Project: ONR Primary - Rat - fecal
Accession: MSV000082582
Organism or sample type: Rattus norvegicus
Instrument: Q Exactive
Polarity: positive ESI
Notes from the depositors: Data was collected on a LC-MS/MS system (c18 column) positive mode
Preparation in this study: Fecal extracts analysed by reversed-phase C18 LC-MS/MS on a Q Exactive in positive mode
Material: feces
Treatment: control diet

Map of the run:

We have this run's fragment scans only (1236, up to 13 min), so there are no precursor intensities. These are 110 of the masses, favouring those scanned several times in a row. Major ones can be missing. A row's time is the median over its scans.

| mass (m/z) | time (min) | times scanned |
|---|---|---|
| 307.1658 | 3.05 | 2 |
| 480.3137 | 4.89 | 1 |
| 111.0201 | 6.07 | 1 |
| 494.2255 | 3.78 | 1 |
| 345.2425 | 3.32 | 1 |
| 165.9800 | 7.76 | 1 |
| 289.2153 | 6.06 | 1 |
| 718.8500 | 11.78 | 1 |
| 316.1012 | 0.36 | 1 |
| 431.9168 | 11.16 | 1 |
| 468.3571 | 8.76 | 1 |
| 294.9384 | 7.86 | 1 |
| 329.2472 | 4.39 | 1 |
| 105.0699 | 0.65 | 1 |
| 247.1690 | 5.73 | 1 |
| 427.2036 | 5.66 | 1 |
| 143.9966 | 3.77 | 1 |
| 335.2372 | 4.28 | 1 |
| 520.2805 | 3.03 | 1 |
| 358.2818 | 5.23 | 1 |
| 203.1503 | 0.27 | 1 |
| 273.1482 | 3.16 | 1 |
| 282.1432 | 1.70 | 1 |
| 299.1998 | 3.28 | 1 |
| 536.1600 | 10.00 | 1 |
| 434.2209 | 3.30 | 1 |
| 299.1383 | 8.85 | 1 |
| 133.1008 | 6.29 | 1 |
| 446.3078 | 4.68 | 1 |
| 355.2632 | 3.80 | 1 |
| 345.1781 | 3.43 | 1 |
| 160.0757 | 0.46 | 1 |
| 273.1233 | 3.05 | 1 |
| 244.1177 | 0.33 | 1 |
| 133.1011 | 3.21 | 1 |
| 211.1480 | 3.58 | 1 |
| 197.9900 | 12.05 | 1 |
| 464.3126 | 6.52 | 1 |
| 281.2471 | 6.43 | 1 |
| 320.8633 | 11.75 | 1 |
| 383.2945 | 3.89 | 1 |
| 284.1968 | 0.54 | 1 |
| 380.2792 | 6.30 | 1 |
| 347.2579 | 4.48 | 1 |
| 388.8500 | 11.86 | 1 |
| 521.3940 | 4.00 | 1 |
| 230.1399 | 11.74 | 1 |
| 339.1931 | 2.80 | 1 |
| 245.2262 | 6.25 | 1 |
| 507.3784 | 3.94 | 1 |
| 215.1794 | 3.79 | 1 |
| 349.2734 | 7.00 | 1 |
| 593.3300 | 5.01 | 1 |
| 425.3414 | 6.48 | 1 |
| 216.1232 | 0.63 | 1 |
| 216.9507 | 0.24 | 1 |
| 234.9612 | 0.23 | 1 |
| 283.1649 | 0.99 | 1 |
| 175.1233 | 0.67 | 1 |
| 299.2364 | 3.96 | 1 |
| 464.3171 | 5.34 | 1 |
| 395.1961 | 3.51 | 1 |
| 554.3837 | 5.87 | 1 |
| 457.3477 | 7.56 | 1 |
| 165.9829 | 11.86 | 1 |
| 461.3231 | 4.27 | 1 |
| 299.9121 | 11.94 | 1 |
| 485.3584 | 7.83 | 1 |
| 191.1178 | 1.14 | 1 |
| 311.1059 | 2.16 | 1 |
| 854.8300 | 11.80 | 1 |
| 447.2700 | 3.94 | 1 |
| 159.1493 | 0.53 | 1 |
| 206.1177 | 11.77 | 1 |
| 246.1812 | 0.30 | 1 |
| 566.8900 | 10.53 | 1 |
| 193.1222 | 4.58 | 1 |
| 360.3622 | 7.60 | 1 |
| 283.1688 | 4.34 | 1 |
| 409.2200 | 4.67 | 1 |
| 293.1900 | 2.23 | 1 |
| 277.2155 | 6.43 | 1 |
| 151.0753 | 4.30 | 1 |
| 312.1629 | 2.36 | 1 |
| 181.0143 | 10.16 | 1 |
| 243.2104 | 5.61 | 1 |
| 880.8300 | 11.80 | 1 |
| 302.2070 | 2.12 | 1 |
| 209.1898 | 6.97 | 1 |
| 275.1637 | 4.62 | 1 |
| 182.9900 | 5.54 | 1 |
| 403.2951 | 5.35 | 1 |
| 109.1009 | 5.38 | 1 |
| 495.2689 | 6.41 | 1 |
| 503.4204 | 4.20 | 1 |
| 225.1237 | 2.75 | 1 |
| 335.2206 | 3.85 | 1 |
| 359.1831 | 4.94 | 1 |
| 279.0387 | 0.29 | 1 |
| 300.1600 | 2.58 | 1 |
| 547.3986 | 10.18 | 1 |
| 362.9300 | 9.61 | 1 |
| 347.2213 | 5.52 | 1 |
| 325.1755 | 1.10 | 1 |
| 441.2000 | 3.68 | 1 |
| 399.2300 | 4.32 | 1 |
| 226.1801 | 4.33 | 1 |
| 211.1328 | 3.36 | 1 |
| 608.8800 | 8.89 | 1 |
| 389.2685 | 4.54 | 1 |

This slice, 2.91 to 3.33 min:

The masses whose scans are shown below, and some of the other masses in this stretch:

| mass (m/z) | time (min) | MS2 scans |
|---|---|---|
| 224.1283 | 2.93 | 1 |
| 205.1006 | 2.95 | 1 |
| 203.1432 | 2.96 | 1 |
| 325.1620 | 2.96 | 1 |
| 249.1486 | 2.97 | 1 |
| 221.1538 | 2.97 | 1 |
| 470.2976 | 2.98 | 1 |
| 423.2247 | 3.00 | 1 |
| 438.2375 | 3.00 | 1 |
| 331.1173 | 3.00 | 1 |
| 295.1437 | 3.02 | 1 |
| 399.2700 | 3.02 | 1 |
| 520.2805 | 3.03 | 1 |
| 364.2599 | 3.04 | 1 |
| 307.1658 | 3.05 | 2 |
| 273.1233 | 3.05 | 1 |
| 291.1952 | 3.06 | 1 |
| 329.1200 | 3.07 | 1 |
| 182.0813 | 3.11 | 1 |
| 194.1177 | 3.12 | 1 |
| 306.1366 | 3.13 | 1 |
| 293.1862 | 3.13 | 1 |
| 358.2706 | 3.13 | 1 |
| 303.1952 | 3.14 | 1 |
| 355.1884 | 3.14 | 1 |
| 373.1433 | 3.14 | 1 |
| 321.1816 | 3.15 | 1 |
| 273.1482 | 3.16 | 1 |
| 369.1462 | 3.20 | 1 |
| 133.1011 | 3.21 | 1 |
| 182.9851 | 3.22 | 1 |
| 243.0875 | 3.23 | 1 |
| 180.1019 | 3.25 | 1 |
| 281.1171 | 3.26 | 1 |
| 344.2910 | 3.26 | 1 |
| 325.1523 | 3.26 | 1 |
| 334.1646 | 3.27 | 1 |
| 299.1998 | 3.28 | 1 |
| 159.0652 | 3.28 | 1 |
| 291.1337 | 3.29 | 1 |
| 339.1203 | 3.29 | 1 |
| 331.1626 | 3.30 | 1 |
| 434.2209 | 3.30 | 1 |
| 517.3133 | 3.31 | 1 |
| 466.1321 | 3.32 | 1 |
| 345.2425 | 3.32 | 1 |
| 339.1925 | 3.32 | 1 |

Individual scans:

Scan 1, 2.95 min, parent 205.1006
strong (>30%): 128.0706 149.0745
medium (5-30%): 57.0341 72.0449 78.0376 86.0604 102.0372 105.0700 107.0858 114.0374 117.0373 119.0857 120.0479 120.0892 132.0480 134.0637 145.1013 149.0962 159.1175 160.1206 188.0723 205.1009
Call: Likely formula C8H16N2O2S ([M+H]+, ion C8H17N2O2S+). Estimated probability 0.75. Likely class: Carboxylic acids and derivatives.
Peaks:
57.0341 = C3H5O+ (C5H12N2OS lost)
72.0449 = C3H6NO+ (C5H11NOS lost)
78.0376 = C2H8NS+ (C6H9NO2 lost)
86.0604 = C4H8NO+ (C4H9NOS lost)
102.0372 = C4H8NS+ (C4H9NO2 lost)
105.0700 = C8H9+
107.0858 = C8H11+
114.0374 = C5H8NS+ (C3H9NO2 lost)
117.0373 = C5H9OS+ (C3H8N2O lost)
120.0479 = C4H10NOS+ (C4H7NO lost)
128.0706 = C6H10NO2+ (C2H7NS lost)
132.0480 = C5H10NOS+ (C3H7NO lost)
134.0637 = C5H12NOS+ (C3H5NO lost)
149.0745 = C5H13N2OS+ (C3H4O lost)
205.1009 = C8H17N2O2S+ precursor
Candidates for C8H16N2O2S [M+H]+, with the chance of each:
CCC(=O)NCCC(=O)NCCS (in silico) (0.15)
none of these (0.85)

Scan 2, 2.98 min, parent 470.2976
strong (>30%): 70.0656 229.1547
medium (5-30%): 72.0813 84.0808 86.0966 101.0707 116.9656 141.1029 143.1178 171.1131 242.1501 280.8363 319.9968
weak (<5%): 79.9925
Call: Likely formula C22H39N5O6 ([M+H]+, ion C22H40N5O6+). Estimated probability 0.96. Likely class: Polypeptides.
Peaks:
70.0656 = C4H8N+
72.0813 = C4H10N+
84.0808 = C5H10N+
86.0966 = C5H12N+
101.0707 = C4H9N2O+
141.1029 = C7H13N2O+
143.1178 = C7H15N2O+
171.1131 = C8H15N2O2+
229.1547 = C11H21N2O3+
242.1501 = C11H20N3O3+

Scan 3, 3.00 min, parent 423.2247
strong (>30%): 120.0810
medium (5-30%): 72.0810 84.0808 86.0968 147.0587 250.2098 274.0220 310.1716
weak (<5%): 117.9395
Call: Likely formula C20H30N4O6 ([M+H]+, ion C20H31N4O6+). Estimated probability 0.83. Likely class: Polypeptides. This scan alone may not settle the call.
Peaks:
72.0810 = C4H10N+
84.0808 = C5H10N+
86.0968 = C5H12N+
120.0810 = C8H10N+

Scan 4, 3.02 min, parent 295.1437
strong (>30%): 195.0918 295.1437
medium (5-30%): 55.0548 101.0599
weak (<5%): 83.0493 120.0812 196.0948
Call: Tentatively 5-(2-phenylbenzimidazol-1-yl)pentanoic acid, O=C(O)CCCCn1c(-c2ccccc2)nc2ccccc21 (C18H18N2O2, [M+H]+). Estimated probability 0.62.
Peaks:
55.0548 = C4H7+
83.0493 = C5H7O+
101.0599 = C5H9O2+ (C13H10N2 lost)
120.0812 = C8H10N+ (C10H9NO2 lost)
195.0918 = C13H11N2+ (C5H8O2 lost)
295.1437 = C18H19N2O2+ precursor
Candidates for C18H18N2O2 [M+H]+, with the chance of each:
5-(2-phenylbenzimidazol-1-yl)pentanoic acid, O=C(O)CCCCn1c(-c2ccccc2)nc2ccccc21 (0.62)
5-(acridin-9-ylamino)pentanoic acid, O=C(O)CCCCNc1c2ccccc2nc2ccccc12 (0.03)
none of these (0.35)

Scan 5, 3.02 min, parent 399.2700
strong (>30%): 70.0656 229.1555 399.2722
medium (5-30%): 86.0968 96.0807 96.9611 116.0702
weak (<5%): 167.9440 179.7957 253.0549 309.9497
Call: Low-mass fragments fit 116.0702 C5H10NO2+, 96.0807 C6H10N+, 86.0968 C5H12N+, 70.0656 C4H8N+. No formula scored well. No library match.

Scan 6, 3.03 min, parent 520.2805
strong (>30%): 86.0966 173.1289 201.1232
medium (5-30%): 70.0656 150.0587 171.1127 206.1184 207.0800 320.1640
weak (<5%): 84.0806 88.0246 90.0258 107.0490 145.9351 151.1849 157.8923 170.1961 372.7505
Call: Likely formula C22H41N5O7S ([M+H]+, ion C22H42N5O7S+). Estimated probability 0.96. Likely class: Polypeptides.
Peaks:
70.0656 = C4H8N+
86.0966 = C5H12N+
107.0490 = C7H7O+
150.0587 = C5H12NO2S+
171.1127 = C8H15N2O2+
173.1289 = C8H17N2O2+
201.1232 = C9H17N2O3+
206.1184 = C12H16NO2+
320.1640 = C13H26N3O4S+

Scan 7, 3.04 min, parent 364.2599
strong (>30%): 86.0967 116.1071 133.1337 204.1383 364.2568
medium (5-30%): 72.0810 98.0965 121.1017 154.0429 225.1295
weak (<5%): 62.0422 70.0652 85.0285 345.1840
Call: Low-mass fragments fit 133.1337 C6H17N2O+, 121.1017 C9H13+, 116.1071 C6H14NO+, 98.0965 C6H12N+, 86.0967 C5H12N+, 72.0810 C4H10N+. Ranked ion formulas (unconfirmed): C20H34N3O3+ 0.35. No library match.

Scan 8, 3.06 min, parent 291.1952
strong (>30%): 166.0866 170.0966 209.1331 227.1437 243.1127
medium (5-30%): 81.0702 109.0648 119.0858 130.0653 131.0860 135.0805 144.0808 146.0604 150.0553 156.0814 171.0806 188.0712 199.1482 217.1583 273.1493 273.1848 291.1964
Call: Composition C18H27O3+; not identified further. This scan alone may not settle the call. Some main peaks are unassigned, so the spectrum may be mixed.

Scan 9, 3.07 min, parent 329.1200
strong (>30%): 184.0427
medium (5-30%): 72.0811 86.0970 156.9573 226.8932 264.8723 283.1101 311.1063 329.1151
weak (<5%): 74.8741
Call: Low-mass fragments fit 86.0970 C5H12N+, 72.0811 C4H10N+. Ranked ion formulas (unconfirmed): C20H14FN4+ 0.67. If right, neutral C20H13FN4, [M+H]+. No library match.

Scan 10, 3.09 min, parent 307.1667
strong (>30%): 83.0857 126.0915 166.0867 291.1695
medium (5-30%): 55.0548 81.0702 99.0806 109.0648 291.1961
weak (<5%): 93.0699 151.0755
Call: Best ion formula, uncertain: C16H23N2O4+. This scan alone may not settle the call. Estimated probability 0.60.
Peaks:
55.0548 = C4H7+
81.0702 = C6H9+
83.0857 = C6H11+
99.0806 = C6H11O+
109.0648 = C7H9O+ (C9H14N2O3 lost)
126.0915 = C7H12NO+ (C9H11NO3 lost)
166.0867 = C9H12NO2+ (C7H11NO2 lost)

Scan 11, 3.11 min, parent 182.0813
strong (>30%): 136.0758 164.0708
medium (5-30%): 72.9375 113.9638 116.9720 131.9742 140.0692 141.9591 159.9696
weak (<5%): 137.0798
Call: Likely formula C9H11NO3 ([M+H]+, ion C9H12NO3+). Estimated probability 0.87.
Peaks:
136.0758 = C8H10NO+ (CH2O2 lost)
164.0708 = C9H10NO2+ (H2O lost)
Candidates for C9H11NO3 [M+H]+, with the chance of each:
Tyrosine, NC(Cc1ccc(O)cc1)C(=O)O (0.13)
none of these (0.87)

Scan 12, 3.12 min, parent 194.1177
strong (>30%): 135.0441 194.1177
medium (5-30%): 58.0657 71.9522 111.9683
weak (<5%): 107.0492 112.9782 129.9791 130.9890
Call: Likely formula C11H16NO2 ([M]+, ion C11H16NO2+). Estimated probability 0.81.
Peaks:
58.0657 = C3H8N+ (C8H8O2 lost)
107.0492 = C7H7O+ (C4H9NO lost)
135.0441 = C8H7O2+ (C3H9N lost)
194.1177 = C11H16NO2+ precursor
Candidates for C11H16NO2 [M]+, with the chance of each:
(4-carboxyphenyl)methyl-trimethylazanium, C[N+](C)(C)Cc1ccc(C(=O)O)cc1 (0.48)
(3-carboxyphenyl)methyl-trimethylazanium, C[N+](C)(C)Cc1cccc(C(=O)O)c1 (0.03)
none of these (0.49)

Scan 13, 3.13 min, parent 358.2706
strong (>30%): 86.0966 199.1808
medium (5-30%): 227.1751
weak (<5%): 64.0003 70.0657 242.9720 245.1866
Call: Likely formula C18H35N3O4 ([M+H]+, ion C18H36N3O4+). Estimated probability 0.99.
Peaks:
86.0966 = C5H12N+
199.1808 = C11H23N2O+ (C7H13NO3 lost)
227.1751 = C12H23N2O2+ (C6H13NO2 lost)
245.1866 = C12H25N2O3+ (C6H11NO lost)
Candidates for C18H35N3O4 [M+H]+, with the chance of each:
Leu-leu-leu, CC(C)CC(N)C(=O)NC(CC(C)C)C(=O)NC(CC(C)C)C(=O)O (0.15)
Ile-Ile-Ile, CCC(C)C(N)C(=O)NC(C(=O)NC(C(=O)O)C(C)CC)C(C)CC (0.04)
none of these (0.81)

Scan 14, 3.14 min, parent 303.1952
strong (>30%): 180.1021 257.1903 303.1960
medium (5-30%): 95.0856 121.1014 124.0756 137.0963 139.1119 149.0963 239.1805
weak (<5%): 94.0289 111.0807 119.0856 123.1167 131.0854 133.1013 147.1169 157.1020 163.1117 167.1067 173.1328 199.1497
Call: Composition C19H27O3+; not identified further. Estimated probability 0.99.
Peaks:
95.0856 = C7H11+
111.0807 = C7H11O+ (C12H16O2 lost)
119.0856 = C9H11+ (C10H16O3 lost)
121.1014 = C9H13+ (C10H14O3 lost)
123.1167 = C9H15+ (C10H12O3 lost)
131.0854 = C10H11+ (C9H16O3 lost)
133.1013 = C10H13+ (C9H14O3 lost)
137.0963 = C9H13O+ (C10H14O2 lost)
139.1119 = C9H15O+ (C10H12O2 lost)
147.1169 = C11H15+ (C8H12O3 lost)
149.0963 = C10H13O+ (C9H14O2 lost)
157.1020 = C12H13+ (C7H14O3 lost)
163.1117 = C11H15O+ (C8H12O2 lost)
167.1067 = C10H15O2+ (C9H12O lost)
173.1328 = C13H17+ (C6H10O3 lost)
239.1805 = C18H23+ (CH2O2 + H2O lost)
257.1903 = C18H25O+ (CH2O2 lost)
303.1960 = C19H27O3+ precursor
Candidates for C19H26O3 [M+H]+, with the chance of each:
CC12CCCC3(OC1=O)C2CCC12CC(=O)C(CCC13C)C2 (0.10)
CC1(C(=O)O)CCCC2(C)C3=CCC4CC3(CCC12)CC4=O (0.10)
Allethrin, C=CCC1=C(C)C(OC(=O)C2C(C=C(C)C)C2(C)C)CC1=O (0.07)
CC12CCCC3(COC1=O)C1CCC4CC1(CCC23)CC4=O (0.04)
none of these (0.69)

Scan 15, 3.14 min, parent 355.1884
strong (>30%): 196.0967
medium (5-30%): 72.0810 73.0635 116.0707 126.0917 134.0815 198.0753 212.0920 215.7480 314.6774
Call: Low-mass fragments fit 134.0815 C5H12NO3+, 126.0917 C7H12NO+, 116.0707 C5H10NO2+, 72.0810 C4H10N+. No formula scored well. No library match.

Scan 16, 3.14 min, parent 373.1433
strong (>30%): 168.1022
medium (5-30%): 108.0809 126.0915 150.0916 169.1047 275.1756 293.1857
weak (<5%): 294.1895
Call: Low-mass fragments fit 150.0916 C9H12NO+, 126.0915 C7H12NO+, 108.0809 C7H10N+. Ranked ion formulas (unconfirmed): C16H25N2O6S+ 0.16. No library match.

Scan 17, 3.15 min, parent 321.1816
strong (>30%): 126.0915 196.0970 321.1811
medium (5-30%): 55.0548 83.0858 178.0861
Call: Best ion formula, uncertain: C17H25N2O4+. Estimated probability 0.81.
Peaks:
55.0548 = C4H7+
83.0858 = C6H11+
126.0915 = C7H12NO+ (C10H13NO3 lost)
178.0861 = C10H12NO2+ (C7H13NO2 lost)
196.0970 = C10H14NO3+ (C7H11NO lost)
321.1811 = C17H25N2O4+ precursor

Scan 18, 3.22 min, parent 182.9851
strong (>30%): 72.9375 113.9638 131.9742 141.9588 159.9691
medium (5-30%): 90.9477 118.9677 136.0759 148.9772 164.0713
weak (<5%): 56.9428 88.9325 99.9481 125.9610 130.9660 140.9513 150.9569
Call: Likely inorganic or metal-containing ion. Estimated probability 0.80.

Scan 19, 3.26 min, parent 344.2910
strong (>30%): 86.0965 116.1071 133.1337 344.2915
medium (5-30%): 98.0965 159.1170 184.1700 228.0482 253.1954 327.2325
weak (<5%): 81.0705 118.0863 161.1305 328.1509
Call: Likely formula C18H37N3O3 ([M+H]+, ion C18H38N3O3+). Estimated probability 0.92. Likely class: Carboxylic acids and derivatives.
Peaks:
86.0965 = C5H12N+
98.0965 = C6H12N+
116.1071 = C6H14NO+
133.1337 = C6H17N2O+
159.1170 = C12H15+
184.1700 = C11H22NO+ (C7H16N2O2 lost)
344.2915 = C18H38N3O3+ precursor

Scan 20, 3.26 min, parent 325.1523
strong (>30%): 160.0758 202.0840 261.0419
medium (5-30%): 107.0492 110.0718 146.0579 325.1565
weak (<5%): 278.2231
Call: Best ion formula, uncertain: C17H22N2NaO3+. This scan alone may not settle the call. Estimated probability 0.72.
Peaks:
107.0492 = C7H7O+
146.0579 = C7H9NNaO+ (C10H13NO2 lost)
160.0758 = C10H10NO+ (C7H12NNaO2 lost)
202.0840 = C10H13NNaO2+ (C7H9NO lost)

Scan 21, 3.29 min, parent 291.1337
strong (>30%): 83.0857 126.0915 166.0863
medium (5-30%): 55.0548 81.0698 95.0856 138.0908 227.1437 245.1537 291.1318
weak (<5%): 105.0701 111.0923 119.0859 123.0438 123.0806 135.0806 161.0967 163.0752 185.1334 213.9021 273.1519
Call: Composition C15H19N2O4+; not identified further. Estimated probability 0.99.
Peaks:
55.0548 = C4H7+
81.0698 = C6H9+
83.0857 = C6H11+
95.0856 = C7H11+ (C8H8N2O4 lost)
105.0701 = C8H9+ (C7H10N2O4 lost)
119.0859 = C9H11+ (C6H8N2O4 lost)
126.0915 = C7H12NO+ (C8H7NO3 lost)
138.0908 = C8H12NO+ (C7H7NO3 lost)
166.0863 = C9H12NO2+ (C6H7NO2 lost)
185.1334 = C14H17+ (CH2N2O4 lost)
291.1318 = C15H19N2O4+ precursor

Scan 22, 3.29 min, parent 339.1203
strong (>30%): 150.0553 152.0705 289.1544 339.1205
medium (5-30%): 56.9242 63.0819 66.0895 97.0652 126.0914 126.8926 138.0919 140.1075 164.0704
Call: Composition C18H20NaO5+; not identified further. This ion alone may not settle the call. Some main peaks are unassigned, so the spectrum may be mixed.

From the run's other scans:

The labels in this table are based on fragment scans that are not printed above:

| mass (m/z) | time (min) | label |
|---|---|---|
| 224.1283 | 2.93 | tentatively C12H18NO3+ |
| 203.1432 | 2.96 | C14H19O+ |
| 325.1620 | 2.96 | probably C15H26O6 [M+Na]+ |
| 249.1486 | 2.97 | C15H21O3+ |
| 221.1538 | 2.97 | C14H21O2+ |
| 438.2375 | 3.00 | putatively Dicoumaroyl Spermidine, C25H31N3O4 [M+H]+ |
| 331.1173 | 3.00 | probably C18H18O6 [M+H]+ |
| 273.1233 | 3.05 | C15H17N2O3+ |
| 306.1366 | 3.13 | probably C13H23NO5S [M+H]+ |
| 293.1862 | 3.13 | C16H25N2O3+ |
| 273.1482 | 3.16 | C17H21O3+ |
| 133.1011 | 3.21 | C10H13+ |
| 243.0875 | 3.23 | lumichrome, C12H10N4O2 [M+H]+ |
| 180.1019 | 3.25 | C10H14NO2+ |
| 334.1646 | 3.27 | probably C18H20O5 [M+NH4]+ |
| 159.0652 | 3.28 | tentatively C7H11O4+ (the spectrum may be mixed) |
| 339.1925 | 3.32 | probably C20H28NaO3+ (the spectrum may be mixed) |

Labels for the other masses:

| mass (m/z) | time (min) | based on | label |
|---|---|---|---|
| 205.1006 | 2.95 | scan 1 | probably C8H16N2O2S [M+H]+ |
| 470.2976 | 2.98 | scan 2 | probably C22H39N5O6 [M+H]+ |
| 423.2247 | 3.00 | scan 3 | probably C20H30N4O6 [M+H]+ |
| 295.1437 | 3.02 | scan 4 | tentatively 5-(2-phenylbenzimidazol-1-yl)pentanoic acid, C18H18N2O2 [M+H]+ |
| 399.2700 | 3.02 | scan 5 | no label |
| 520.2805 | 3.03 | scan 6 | probably C22H41N5O7S [M+H]+ |
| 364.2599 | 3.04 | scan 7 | no label |
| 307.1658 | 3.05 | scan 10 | tentatively C16H23N2O4+ |
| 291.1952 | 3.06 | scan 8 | probably C18H27O3+ (the spectrum may be mixed) |
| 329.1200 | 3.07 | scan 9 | no label |
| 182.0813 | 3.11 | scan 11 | probably C9H11NO3 [M+H]+ |
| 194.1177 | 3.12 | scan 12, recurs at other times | probably C11H16NO2 [M]+ (perhaps background, or a peak's tail) |
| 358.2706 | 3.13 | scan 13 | probably C18H35N3O4 [M+H]+ |
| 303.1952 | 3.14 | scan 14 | C19H27O3+ |
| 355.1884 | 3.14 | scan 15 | no label |
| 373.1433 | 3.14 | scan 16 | no label |
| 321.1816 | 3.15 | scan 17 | tentatively C17H25N2O4+ |
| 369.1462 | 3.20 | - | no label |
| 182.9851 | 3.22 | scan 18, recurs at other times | probably an inorganic or metal-containing ion (perhaps background, or a peak's tail) |
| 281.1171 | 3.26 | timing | probably [M+H-2H2O]+ of the molecule that gives 334.1646 (C18H20O5) |
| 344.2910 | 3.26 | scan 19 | probably C18H37N3O3 [M+H]+ |
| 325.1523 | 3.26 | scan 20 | tentatively C17H22N2NaO3+ |
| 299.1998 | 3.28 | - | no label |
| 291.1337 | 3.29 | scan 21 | C15H19N2O4+ |
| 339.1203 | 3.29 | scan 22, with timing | probably [M+Na]+ of the molecule that gives 334.1646 (C18H20O5) |
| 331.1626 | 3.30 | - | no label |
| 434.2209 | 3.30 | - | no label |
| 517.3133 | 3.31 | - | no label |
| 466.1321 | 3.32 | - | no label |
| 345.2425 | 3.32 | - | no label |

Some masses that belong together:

- At 3.27 min, 3 masses probably come from one molecule, C18H20O5: 334.1646 [M+NH4]+, 339.1203 [M+Na]+ and 281.1171 [M+H-2H2O]+.